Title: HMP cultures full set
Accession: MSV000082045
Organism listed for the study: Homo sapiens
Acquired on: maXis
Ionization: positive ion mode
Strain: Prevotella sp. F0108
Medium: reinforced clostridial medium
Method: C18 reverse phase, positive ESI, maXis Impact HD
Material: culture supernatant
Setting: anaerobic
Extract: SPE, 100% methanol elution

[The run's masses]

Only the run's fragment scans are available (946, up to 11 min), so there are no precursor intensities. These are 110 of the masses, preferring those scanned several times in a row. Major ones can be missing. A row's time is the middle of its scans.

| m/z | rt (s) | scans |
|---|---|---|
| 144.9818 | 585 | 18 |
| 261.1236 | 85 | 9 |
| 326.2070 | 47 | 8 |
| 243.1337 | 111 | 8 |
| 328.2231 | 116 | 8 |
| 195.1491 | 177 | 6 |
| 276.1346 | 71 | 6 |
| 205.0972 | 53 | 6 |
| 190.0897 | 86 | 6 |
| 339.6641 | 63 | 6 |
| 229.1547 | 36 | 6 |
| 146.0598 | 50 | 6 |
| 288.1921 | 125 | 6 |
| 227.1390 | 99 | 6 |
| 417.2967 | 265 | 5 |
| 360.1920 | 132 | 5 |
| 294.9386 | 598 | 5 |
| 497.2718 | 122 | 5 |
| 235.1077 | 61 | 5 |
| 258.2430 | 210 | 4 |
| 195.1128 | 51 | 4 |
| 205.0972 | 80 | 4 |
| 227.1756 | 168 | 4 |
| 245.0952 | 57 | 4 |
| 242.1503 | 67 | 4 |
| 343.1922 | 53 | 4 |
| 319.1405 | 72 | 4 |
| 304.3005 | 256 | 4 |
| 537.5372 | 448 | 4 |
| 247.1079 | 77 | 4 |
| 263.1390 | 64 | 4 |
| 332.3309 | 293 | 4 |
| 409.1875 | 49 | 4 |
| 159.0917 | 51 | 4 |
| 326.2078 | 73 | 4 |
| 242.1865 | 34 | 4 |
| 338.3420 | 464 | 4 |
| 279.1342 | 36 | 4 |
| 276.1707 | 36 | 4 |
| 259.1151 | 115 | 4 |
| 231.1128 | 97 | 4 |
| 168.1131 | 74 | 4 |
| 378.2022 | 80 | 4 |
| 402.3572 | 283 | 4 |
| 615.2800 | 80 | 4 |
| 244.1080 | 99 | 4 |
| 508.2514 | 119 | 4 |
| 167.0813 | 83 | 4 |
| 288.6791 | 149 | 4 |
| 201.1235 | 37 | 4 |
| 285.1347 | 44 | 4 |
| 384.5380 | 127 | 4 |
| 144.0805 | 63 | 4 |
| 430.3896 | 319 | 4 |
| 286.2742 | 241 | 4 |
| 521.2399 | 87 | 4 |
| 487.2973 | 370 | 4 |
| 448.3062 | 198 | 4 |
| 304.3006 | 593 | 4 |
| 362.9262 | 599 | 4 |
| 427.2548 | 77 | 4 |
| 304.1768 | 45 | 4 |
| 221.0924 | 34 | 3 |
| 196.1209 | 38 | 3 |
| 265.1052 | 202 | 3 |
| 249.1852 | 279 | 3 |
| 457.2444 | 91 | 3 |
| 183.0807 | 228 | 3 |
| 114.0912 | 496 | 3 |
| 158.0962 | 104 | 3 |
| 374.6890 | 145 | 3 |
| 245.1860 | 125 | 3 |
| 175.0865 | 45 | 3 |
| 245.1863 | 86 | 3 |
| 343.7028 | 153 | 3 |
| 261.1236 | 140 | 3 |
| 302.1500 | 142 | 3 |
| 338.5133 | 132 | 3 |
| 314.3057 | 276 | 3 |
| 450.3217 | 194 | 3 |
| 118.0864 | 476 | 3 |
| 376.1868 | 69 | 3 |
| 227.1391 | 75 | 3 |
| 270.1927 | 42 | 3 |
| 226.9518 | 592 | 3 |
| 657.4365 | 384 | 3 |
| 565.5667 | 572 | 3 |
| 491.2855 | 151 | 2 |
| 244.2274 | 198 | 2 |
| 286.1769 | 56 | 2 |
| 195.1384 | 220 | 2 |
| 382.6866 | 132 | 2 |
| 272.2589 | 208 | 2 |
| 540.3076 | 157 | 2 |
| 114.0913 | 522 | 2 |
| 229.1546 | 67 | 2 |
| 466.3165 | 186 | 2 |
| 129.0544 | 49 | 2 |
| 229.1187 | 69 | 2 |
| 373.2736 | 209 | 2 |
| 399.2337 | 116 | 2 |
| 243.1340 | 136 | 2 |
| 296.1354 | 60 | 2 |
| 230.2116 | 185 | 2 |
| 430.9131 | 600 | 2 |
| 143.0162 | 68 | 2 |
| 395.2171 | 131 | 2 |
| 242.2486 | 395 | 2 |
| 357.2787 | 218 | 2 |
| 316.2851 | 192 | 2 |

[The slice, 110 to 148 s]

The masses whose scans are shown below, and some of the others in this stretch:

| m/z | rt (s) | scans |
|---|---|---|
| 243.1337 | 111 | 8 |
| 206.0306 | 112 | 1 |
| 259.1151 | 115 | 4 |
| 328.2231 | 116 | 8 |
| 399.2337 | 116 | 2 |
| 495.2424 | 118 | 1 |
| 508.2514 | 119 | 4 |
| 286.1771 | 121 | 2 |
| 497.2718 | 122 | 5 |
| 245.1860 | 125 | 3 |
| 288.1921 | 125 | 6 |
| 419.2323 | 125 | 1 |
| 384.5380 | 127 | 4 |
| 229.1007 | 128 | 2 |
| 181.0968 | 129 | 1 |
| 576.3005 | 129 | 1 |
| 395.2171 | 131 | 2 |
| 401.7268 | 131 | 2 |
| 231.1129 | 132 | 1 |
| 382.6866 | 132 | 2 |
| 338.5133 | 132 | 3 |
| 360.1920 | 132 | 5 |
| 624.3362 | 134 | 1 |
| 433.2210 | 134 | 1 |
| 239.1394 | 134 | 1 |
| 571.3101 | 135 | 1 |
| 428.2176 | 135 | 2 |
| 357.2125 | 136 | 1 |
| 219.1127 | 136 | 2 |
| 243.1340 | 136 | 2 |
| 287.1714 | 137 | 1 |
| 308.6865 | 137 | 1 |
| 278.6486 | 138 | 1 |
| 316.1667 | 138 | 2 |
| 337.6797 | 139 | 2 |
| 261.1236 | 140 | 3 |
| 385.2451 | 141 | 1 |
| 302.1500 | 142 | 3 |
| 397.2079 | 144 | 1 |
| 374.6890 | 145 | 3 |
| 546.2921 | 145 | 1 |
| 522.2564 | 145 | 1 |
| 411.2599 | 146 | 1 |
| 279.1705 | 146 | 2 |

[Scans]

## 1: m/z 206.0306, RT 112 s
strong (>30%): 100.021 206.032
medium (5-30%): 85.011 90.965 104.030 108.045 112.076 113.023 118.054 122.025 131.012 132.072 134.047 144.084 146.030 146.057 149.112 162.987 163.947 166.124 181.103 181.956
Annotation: Small ions: 113.023 C5H5O3+.

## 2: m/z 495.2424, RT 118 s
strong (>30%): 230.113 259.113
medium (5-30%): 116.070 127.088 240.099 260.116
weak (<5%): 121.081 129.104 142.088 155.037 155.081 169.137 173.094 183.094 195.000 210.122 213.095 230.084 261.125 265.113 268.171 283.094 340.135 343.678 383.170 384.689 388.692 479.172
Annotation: Small ions: 127.088 C6H11N2O+, 116.070 C5H10NO2+.

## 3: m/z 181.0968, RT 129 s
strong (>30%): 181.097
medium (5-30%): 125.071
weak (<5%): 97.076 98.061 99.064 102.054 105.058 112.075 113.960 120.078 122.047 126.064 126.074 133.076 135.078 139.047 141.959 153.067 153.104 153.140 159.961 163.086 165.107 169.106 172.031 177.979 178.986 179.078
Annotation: Composition C9H13N2O2+; not identified further. Possibly formed in the source. Estimated probability 0.98.
Peaks: 97.076: C5H9N2+ loss of C4H4O2; 98.061: C5H8NO+ loss of C4H5NO; 102.054: C4H8NO2+ loss of C5H5N; 112.075: C6H10NO+ loss of C3H3NO; 125.071: C6H9N2O+ loss of C3H4O; 133.076: C8H9N2+ loss of CH4O2; 153.067: C7H9N2O2+ loss of C2H4; 163.086: C9H11N2O+ loss of H2O; 181.097: C9H13N2O2+ (precursor)

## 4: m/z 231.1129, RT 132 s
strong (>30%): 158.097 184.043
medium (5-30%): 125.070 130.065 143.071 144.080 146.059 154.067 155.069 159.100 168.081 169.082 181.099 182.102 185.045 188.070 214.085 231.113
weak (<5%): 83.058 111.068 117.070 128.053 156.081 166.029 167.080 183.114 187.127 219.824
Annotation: Ion C13H15N2O2+, likely [M+H]+ of C13H14N2O2; structure open. Estimated probability 0.90.
Peaks: 125.070: C6H9N2O+ loss of C7H6O; 130.065: C9H8N+ loss of C4H7NO2; 144.080: C10H10N+ loss of C3H5NO2; 146.059: C9H8NO+ loss of C4H7NO; 156.081: C11H10N+ loss of C2H5NO2; 158.097: C11H12N+ loss of C2H3NO2; 167.080: C8H11N2O2+ loss of C5H4; 168.081: C12H10N+ loss of CH5NO2; 188.070: C11H10NO2+ loss of C2H5N; 214.085: C13H12NO2+ loss of NH3; 231.113: C13H15N2O2+ (precursor)
Structure candidates for C13H14N2O2 [M+H]+, most likely first: Tetrahydroharman-3-carboxylic acid, CC1NC(C(=O)O)Cc2c1[nH]c1ccccc21 21%; none of these 79%

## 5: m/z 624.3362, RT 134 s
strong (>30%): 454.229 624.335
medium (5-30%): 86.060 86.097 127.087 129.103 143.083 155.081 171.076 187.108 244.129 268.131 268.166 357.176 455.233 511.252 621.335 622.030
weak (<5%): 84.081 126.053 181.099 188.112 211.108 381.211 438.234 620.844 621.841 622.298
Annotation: Best ion formula, uncertain: C28H46N7O9+. Estimated probability 0.71.
Peaks: 84.081: C5H10N+; 86.060: C4H8NO+; 86.097: C5H12N+; 127.087: C6H11N2O+; 129.103: C6H13N2O+; 143.083: C6H11N2O2+; 155.081: C7H11N2O2+; 171.076: C7H11N2O3+; 187.108: C8H15N2O3+; 211.108: C10H15N2O3+; 268.166: C13H22N3O3+; 624.335: C28H46N7O9+ (precursor)

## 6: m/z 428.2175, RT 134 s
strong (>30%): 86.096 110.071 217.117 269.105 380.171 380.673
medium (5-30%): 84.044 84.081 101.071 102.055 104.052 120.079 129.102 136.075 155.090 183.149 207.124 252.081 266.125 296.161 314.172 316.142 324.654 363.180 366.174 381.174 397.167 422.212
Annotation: Formula candidates: C23H30N3O5+, score 0.25. Small ions: 102.055 C4H8NO2+, 101.071 C4H9N2O+, 86.096 C5H12N+, 84.081 C5H10N+, 84.044 C4H6NO+.

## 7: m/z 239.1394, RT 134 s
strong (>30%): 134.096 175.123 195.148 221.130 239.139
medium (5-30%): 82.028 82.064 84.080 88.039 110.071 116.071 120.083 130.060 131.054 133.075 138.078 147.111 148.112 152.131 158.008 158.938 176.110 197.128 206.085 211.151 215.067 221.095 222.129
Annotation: Best ion formula, uncertain: C12H19N2O3+. Estimated probability 0.63.
Peaks: 82.028: C4H4NO+ loss of C8H15NO2; 82.064: C5H8N+ loss of C7H11NO3; 84.080: C5H10N+ loss of C7H9NO3; 88.039: C3H6NO2+ loss of C9H13NO; 116.071: C5H10NO2+ loss of C7H9NO; 134.096: C9H12N+ loss of C3H7NO3; 148.112: C10H14N+ loss of C2H5NO3; 175.123: C11H15N2+ loss of CH2O2 + H2O; 195.148: C11H19N2O+ loss of CO2; 197.128: C10H17N2O2+ loss of C2H2O; 221.130: C12H17N2O2+ loss of H2O; 239.139: C12H19N2O3+ (precursor)

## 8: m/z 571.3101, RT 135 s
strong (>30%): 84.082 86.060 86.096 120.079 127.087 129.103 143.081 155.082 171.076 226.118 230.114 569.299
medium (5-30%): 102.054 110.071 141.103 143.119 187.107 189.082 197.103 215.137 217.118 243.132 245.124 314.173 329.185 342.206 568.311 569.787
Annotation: Ion C25H43N6O9+, likely [M+H]+ of C25H42N6O9; structure open. Estimated probability 0.83.
Peaks: 84.082: C5H10N+; 86.060: C4H8NO+; 86.096: C5H12N+; 102.054: C4H8NO2+; 110.071: C5H8N3+; 127.087: C6H11N2O+; 129.103: C6H13N2O+; 141.103: C7H13N2O+; 143.081: C6H11N2O2+; 143.119: C7H15N2O+; 155.082: C7H11N2O2+; 171.076: C7H11N2O3+; 217.118: C9H17N2O4+; 226.118: C10H16N3O3+; 230.114: C9H16N3O4+; 245.124: C9H17N4O4+; 342.206: C21H28NO3+

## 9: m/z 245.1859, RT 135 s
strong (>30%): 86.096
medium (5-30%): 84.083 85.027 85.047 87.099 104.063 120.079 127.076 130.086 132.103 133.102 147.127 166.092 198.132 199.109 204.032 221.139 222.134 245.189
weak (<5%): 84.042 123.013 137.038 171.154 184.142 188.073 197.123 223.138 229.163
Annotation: Ion C12H25N2O3+, likely [M+H]+ of C12H24N2O3; structure open. Estimated probability 0.79.
Peaks: 85.027: C4H5O2+ loss of C8H20N2O; 86.096: C5H12N+ loss of C7H13NO3; 127.076: C7H11O2+ loss of C5H14N2O; 130.086: C6H12NO2+ loss of C6H13NO; 132.103: C6H14NO2+ loss of C6H11NO; 133.102: C10H13+

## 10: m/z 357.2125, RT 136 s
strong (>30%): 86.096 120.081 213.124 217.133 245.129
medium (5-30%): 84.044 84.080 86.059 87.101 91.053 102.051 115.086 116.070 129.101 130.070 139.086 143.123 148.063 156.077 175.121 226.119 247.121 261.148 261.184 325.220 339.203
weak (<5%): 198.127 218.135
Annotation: Ion C16H29N4O5+, likely [M+H]+ of C16H28N4O5; structure open. Estimated probability 0.92.
Peaks: 84.044: C4H6NO+; 84.080: C5H10N+; 86.096: C5H12N+; 115.086: C5H11N2O+; 116.070: C5H10NO2+; 120.081: C8H10N+; 139.086: C7H11N2O+; 148.063: C8H8N2O+•; 156.077: C6H10N3O2+; 198.127: C14H16N+; 213.124: C10H17N2O3+ loss of C6H12N2O2; 217.133: C13H17N2O+; 226.119: C10H16N3O3+ loss of C6H13NO2; 245.129: C14H17N2O2+; 339.203: C16H27N4O4+ loss of H2O

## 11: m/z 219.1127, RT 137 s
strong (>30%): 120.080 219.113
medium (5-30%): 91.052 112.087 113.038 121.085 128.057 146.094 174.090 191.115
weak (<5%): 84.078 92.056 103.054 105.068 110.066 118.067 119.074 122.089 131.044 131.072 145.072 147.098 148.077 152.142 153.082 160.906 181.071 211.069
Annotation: Ion C12H15N2O2+, likely [M+H]+ of C12H14N2O2; structure open. Estimated probability 0.92. Class: Carboxylic acids and derivatives. A better scan would help confirm this.
Peaks: 103.054: C8H7+ loss of C4H8N2O2; 113.038: C9H5+ loss of C3H10N2O2; 120.080: C8H10N+ loss of C4H5NO2; 219.113: C12H15N2O2+ (precursor)
Structure candidates for C12H14N2O2 [M+H]+, most likely first: Cyclo(L-Phe-Ala), CC1NC(=O)C(Cc2ccccc2)NC1=O 47%; none of these 53%

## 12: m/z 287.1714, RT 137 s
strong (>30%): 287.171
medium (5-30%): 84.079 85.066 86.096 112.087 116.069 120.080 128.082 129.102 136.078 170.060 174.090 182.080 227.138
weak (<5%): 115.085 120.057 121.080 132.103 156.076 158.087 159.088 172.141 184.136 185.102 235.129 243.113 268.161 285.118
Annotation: Ion C12H23N4O4+, likely [M+H]+ of C12H22N4O4; structure open. A better scan would help confirm this. Estimated probability 0.74.
Peaks: 85.066: C5H9O+; 86.096: C5H12N+; 112.087: C5H10N3+ loss of C7H13NO4; 120.057: C8H8O+•; 120.080: C8H10N+ loss of C4H13N3O4; 128.082: C5H10N3O+ loss of C7H13NO3; 129.102: C6H13N2O+ loss of C6H10N2O3; 156.076: C6H10N3O2+ loss of C6H13NO2; 159.088: C5H11N4O2+ loss of C7H12O2; 185.102: C7H13N4O2+ loss of C5H10O2; 227.138: C11H19N2O3+ loss of CH4N2O; 287.171: C12H23N4O4+ (precursor)

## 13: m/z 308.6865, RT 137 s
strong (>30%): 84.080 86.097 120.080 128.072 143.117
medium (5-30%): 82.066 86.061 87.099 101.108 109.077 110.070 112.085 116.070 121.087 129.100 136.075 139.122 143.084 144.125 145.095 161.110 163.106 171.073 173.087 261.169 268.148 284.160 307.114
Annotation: Small ions: 101.108 C5H13N2+, 86.097 C5H12N+, 86.061 C4H8NO+, 84.080 C5H10N+, 82.066 C5H8N+.

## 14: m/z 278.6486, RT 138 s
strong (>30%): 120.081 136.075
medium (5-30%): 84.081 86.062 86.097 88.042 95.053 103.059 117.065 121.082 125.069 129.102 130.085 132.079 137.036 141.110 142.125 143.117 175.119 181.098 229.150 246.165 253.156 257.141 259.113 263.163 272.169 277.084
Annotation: No annotation.

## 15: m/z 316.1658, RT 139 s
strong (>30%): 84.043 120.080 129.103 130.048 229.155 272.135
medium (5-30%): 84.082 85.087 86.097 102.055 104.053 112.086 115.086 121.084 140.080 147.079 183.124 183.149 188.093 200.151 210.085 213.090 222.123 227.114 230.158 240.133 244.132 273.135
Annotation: Small ions: 115.086 C5H11N2O+, 102.055 C4H8NO2+, 86.097 C5H12N+.

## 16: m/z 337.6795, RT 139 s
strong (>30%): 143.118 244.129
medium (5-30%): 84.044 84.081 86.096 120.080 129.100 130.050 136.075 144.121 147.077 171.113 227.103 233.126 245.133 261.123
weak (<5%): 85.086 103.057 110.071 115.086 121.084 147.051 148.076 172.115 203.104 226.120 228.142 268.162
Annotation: Small ions: 130.050 C5H8NO3+, 120.080 C8H10N+, 86.096 C5H12N+, 84.081 C5H10N+.

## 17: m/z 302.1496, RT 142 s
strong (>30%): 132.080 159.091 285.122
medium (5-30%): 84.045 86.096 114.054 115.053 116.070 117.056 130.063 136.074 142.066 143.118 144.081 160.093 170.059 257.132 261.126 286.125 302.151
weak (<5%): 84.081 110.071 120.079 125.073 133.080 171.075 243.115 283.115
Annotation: Formula C16H19N3O3, ion [M+H]+. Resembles trp-pro (c1ccc2[nH]cc(CC(N)C(=O)N3CCCC3C(=O)O)c2c1) but not peak for peak; possibly an isomer.
Peaks: 132.080: C9H10N+ loss of C7H10N2O3; 144.081: C10H10N+ loss of C6H10N2O3; 159.091: C10H11N2+ loss of C6H9NO3; 170.059: C11H8NO+ loss of C5H12N2O2; 285.122: C16H17N2O3+ loss of NH3; 302.151: C16H20N3O3+ (precursor)

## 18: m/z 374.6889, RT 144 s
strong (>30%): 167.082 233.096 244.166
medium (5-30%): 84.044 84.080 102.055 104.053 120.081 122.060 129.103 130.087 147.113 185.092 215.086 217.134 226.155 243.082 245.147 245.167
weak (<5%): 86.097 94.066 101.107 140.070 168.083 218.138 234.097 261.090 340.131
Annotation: Small ions: 129.103 C6H13N2O+, 120.081 C8H10N+, 102.055 C4H8NO2+, 84.080 C5H10N+.

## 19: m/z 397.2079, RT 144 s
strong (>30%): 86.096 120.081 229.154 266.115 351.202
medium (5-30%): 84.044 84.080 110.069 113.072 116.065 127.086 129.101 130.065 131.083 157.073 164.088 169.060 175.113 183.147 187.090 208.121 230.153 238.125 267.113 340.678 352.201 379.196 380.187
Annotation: Ion C18H29N4O6+, likely [M+H]+ of C18H28N4O6; structure open. Estimated probability 0.84. Class: Polypeptides.
Peaks: 84.044: C4H6NO+; 84.080: C5H10N+; 86.096: C5H12N+; 113.072: C5H9N2O+; 120.081: C8H10N+; 127.086: C6H11N2O+; 129.101: C6H13N2O+; 130.065: C9H8N+; 157.073: C5H9N4O2+; 169.060: C7H9N2O3+; 229.154: C11H21N2O3+ loss of C7H8N2O3; 230.153: C15H20NO+ loss of C3H9N3O5; 267.113: C16H15N2O2+; 351.202: C17H27N4O4+ loss of CH2O2; 379.196: C18H27N4O5+ loss of H2O
Structure candidates, most likely first: CCC(C)C(NC(=O)C1CCCN1C(=O)CNC(=O)C1CCC(=O)N1)C(=O)O as [M+H]+ (in silico) 7%; CCC(C)C(NC(=O)C1CCCN1C(=O)CNC(=O)C(N)CCC(=O)O)C(=O)O as [M+H-H2O]+ (in silico) 4%; CC(C)CC(NC(=O)C1CCCN1C(=O)CNC(=O)C1CCC(=O)N1)C(=O)O as [M+H]+ (in silico) 4%; none of these 85%

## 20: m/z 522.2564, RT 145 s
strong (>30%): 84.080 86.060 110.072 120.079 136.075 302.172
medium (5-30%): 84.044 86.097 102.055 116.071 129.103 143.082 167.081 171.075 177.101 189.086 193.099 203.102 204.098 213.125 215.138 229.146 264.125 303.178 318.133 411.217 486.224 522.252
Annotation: Ion C24H36N5O8+, likely [M+H]+ of C24H35N5O8; structure open. A better scan would help confirm this. Estimated probability 0.91.
Peaks: 84.044: C4H6NO+; 84.080: C5H10N+; 86.060: C4H8NO+; 86.097: C5H12N+; 102.055: C4H8NO2+; 110.072: C5H8N3+; 116.071: C5H10NO2+; 129.103: C6H13N2O+; 143.082: C6H11N2O2+; 167.081: C8H11N2O2+; 171.075: C5H9N5O2+•; 177.101: C10H13N2O+; 189.086: C7H13N2O4+; 193.099: C10H13N2O2+; 203.102: C8H15N2O4+; 204.098: C7H14N3O4+; 213.125: C10H17N2O3+; 229.146: C13H17N4+; 302.172: C13H24N3O5+; 318.133: C17H20NO5+; 522.252: C24H36N5O8+ (precursor)

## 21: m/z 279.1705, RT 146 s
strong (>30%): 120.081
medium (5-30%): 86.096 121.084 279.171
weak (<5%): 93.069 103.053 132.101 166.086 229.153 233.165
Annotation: Level 2: H-Phe-Leu-OH | C15H22N2O3 | [M+H]+ | c1(CC(N)C(=O)NC(CC(C)C)C(=O)O)ccccc1 Ambiguous: Phenylalanylisoleucine (CCC(C)C(NC(=O)C(N)Cc1ccccc1)C(=O)O) fits too.
Peaks: 86.096: C5H12N+ loss of C10H11NO3; 103.053: C8H7+ loss of C7H16N2O3; 120.081: C8H10N+ loss of C7H13NO3; 132.101: C6H14NO2+ loss of C9H9NO; 233.165: C14H21N2O+ loss of CH2O2; 279.171: C15H23N2O3+ (precursor)

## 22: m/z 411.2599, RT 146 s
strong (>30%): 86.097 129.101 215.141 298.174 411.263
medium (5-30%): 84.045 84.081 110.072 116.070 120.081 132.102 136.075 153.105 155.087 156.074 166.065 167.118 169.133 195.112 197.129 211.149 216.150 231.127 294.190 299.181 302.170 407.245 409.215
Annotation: Best ion formula, uncertain: C20H35N4O5+. Estimated probability 0.61.
Peaks: 84.045: C4H6NO+; 84.081: C5H10N+; 86.097: C5H12N+; 110.072: C5H8N3+; 120.081: C8H10N+; 129.101: C6H13N2O+; 132.102: C6H14NO2+; 136.075: C8H10NO+; 166.065: C12H8N+; 167.118: C9H15N2O+; 169.133: C9H17N2O+; 195.112: C10H15N2O2+; 197.129: C10H17N2O2+; 211.149: C16H19+; 215.141: C10H19N2O3+ loss of C10H16N2O2; 216.150: C13H18N3+ loss of C7H17NO5; 298.174: C14H24N3O4+ loss of C6H11NO; 302.170: C13H24N3O5+ loss of C7H11N; 411.263: C20H35N4O5+ (precursor)

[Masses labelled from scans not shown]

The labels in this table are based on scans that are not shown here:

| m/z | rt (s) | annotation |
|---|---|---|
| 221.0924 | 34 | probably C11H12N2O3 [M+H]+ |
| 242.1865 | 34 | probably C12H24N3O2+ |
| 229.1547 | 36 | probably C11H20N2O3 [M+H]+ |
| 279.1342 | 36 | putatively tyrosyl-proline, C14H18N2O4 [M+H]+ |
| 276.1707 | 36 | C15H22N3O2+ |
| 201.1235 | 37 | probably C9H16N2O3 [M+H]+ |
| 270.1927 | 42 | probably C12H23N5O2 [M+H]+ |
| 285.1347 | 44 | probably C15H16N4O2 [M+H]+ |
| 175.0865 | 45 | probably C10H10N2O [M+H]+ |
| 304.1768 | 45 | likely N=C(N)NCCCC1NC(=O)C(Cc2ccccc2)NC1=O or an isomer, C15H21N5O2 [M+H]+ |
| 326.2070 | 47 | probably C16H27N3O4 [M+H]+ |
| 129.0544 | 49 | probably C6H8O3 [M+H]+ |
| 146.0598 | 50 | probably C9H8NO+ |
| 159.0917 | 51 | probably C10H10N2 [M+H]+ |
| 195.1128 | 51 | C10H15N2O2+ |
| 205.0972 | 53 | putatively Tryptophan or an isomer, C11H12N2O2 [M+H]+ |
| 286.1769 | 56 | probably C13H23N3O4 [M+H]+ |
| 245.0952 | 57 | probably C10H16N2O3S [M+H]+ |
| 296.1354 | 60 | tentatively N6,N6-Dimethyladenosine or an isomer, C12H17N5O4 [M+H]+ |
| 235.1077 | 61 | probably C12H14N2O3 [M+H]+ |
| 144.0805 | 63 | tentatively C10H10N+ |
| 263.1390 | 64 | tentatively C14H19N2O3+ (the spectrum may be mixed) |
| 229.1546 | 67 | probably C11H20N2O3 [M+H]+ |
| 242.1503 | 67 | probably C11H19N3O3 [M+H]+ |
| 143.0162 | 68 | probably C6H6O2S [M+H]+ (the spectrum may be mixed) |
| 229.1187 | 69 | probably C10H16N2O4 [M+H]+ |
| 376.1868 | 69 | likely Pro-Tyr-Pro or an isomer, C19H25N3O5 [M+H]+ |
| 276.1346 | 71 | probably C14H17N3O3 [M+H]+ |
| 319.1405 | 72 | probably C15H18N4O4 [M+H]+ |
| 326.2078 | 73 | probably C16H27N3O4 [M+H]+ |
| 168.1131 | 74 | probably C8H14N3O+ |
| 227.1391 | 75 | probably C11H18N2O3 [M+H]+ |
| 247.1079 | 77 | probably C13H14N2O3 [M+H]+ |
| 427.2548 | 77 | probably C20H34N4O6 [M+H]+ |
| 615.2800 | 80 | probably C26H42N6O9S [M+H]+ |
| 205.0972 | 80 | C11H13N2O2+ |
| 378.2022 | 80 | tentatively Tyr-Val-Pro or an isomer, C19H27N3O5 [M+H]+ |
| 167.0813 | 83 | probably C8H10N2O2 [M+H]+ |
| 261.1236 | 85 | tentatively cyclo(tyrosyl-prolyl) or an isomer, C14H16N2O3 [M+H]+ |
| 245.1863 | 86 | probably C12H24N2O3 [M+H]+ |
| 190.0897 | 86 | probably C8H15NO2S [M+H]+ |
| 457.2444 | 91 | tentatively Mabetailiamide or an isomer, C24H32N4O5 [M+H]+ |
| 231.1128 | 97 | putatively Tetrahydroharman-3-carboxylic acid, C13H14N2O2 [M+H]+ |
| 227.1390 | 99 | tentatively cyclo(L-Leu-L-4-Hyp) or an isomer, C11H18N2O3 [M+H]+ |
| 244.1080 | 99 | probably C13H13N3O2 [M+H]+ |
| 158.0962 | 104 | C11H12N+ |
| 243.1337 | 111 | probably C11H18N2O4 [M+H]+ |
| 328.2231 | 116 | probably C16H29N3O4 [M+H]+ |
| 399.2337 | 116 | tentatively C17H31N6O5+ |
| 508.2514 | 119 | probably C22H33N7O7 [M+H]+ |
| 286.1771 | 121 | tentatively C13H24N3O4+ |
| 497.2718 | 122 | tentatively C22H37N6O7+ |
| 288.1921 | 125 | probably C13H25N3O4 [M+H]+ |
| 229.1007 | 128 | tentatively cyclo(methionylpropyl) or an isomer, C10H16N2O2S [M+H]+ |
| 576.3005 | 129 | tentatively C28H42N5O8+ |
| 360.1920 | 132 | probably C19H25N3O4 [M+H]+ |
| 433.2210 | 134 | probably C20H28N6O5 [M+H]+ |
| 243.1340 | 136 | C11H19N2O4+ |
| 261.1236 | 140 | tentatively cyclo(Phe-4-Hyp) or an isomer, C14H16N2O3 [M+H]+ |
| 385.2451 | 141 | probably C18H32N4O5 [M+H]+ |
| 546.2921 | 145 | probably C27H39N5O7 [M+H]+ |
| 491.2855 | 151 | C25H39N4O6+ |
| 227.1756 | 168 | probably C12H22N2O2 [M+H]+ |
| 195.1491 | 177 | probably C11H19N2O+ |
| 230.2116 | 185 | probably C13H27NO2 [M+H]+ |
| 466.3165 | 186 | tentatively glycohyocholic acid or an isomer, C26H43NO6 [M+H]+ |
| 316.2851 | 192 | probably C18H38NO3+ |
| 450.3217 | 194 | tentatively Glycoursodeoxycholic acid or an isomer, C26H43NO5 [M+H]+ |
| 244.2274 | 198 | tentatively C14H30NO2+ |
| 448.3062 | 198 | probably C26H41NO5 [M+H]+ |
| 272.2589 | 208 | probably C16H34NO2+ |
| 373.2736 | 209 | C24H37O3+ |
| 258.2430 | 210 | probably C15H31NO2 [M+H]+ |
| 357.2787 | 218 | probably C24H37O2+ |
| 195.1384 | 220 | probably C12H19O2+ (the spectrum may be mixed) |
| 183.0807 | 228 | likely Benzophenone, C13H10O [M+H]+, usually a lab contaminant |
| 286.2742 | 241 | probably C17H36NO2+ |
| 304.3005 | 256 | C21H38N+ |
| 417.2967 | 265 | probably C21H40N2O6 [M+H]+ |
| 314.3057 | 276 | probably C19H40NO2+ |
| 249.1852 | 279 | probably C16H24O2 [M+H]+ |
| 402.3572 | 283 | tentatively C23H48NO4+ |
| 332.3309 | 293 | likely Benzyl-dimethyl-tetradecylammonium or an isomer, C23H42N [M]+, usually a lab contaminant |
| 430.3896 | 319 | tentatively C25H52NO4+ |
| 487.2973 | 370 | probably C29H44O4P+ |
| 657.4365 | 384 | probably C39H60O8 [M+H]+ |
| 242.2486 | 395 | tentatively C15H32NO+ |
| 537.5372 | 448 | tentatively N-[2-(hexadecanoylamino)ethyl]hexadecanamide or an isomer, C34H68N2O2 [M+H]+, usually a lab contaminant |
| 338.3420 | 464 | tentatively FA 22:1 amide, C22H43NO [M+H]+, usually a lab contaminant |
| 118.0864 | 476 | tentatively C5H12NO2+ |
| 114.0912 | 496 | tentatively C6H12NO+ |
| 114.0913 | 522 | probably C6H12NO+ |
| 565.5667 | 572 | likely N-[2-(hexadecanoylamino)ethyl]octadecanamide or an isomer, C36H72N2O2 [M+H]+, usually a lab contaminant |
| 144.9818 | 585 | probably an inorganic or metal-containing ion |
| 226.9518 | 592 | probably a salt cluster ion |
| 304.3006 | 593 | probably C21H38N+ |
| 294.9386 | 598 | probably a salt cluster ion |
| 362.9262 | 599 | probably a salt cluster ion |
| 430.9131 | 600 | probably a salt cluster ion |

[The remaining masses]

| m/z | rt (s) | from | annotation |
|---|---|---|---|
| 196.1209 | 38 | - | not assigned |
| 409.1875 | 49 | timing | probably [2M+H]+ of the molecule that gives 205.0972 (putatively Tryptophan or an isomer) |
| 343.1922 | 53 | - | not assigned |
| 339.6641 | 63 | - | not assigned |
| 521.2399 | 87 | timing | probably [2M+H]+ of the molecule that gives 261.1236 (tentatively cyclo(tyrosyl-prolyl) or an isomer) |
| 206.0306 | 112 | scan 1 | not assigned |
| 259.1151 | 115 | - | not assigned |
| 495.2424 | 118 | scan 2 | not assigned |
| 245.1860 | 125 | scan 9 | probably C12H24N2O3 [M+H]+ |
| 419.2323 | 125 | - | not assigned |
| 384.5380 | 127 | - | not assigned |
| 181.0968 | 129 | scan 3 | C9H13N2O2+ |
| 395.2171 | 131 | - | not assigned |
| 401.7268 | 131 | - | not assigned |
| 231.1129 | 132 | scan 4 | probably C13H14N2O2 [M+H]+ |
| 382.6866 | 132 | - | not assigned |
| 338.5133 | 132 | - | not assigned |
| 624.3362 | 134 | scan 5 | tentatively C28H46N7O9+ |
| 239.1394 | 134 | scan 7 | tentatively C12H19N2O3+ |
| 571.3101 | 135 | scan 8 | probably C25H42N6O9 [M+H]+ |
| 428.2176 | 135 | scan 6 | not assigned |
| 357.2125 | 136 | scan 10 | probably C16H28N4O5 [M+H]+ |
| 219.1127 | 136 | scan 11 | probably C12H14N2O2 [M+H]+ |
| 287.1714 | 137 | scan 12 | probably C12H22N4O4 [M+H]+ |
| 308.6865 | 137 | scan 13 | not assigned |
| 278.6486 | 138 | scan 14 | not assigned |
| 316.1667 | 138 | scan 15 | not assigned |
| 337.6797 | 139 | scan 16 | not assigned |
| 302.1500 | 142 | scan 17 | tentatively trp-pro or an isomer, C16H19N3O3 [M+H]+ |
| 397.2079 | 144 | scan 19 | probably C18H28N4O6 [M+H]+ |
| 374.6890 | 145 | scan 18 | not assigned |
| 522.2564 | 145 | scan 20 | probably C24H35N5O8 [M+H]+ |
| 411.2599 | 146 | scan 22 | tentatively C20H35N4O5+ |
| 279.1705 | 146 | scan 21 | putatively H-Phe-Leu-OH or an isomer, C15H22N2O3 [M+H]+ |
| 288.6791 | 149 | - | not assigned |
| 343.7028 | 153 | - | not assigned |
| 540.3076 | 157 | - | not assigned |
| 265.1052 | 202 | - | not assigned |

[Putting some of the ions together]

- At 53 s, 2 masses probably come from one molecule, putatively Tryptophan or an isomer (C11H12N2O2): 205.0972 [M+H]+ and 409.1875 [2M+H]+.
- At 85 s, 2 masses probably come from one molecule, tentatively cyclo(tyrosyl-prolyl) or an isomer (C14H16N2O3): 261.1236 [M+H]+ and 521.2399 [2M+H]+.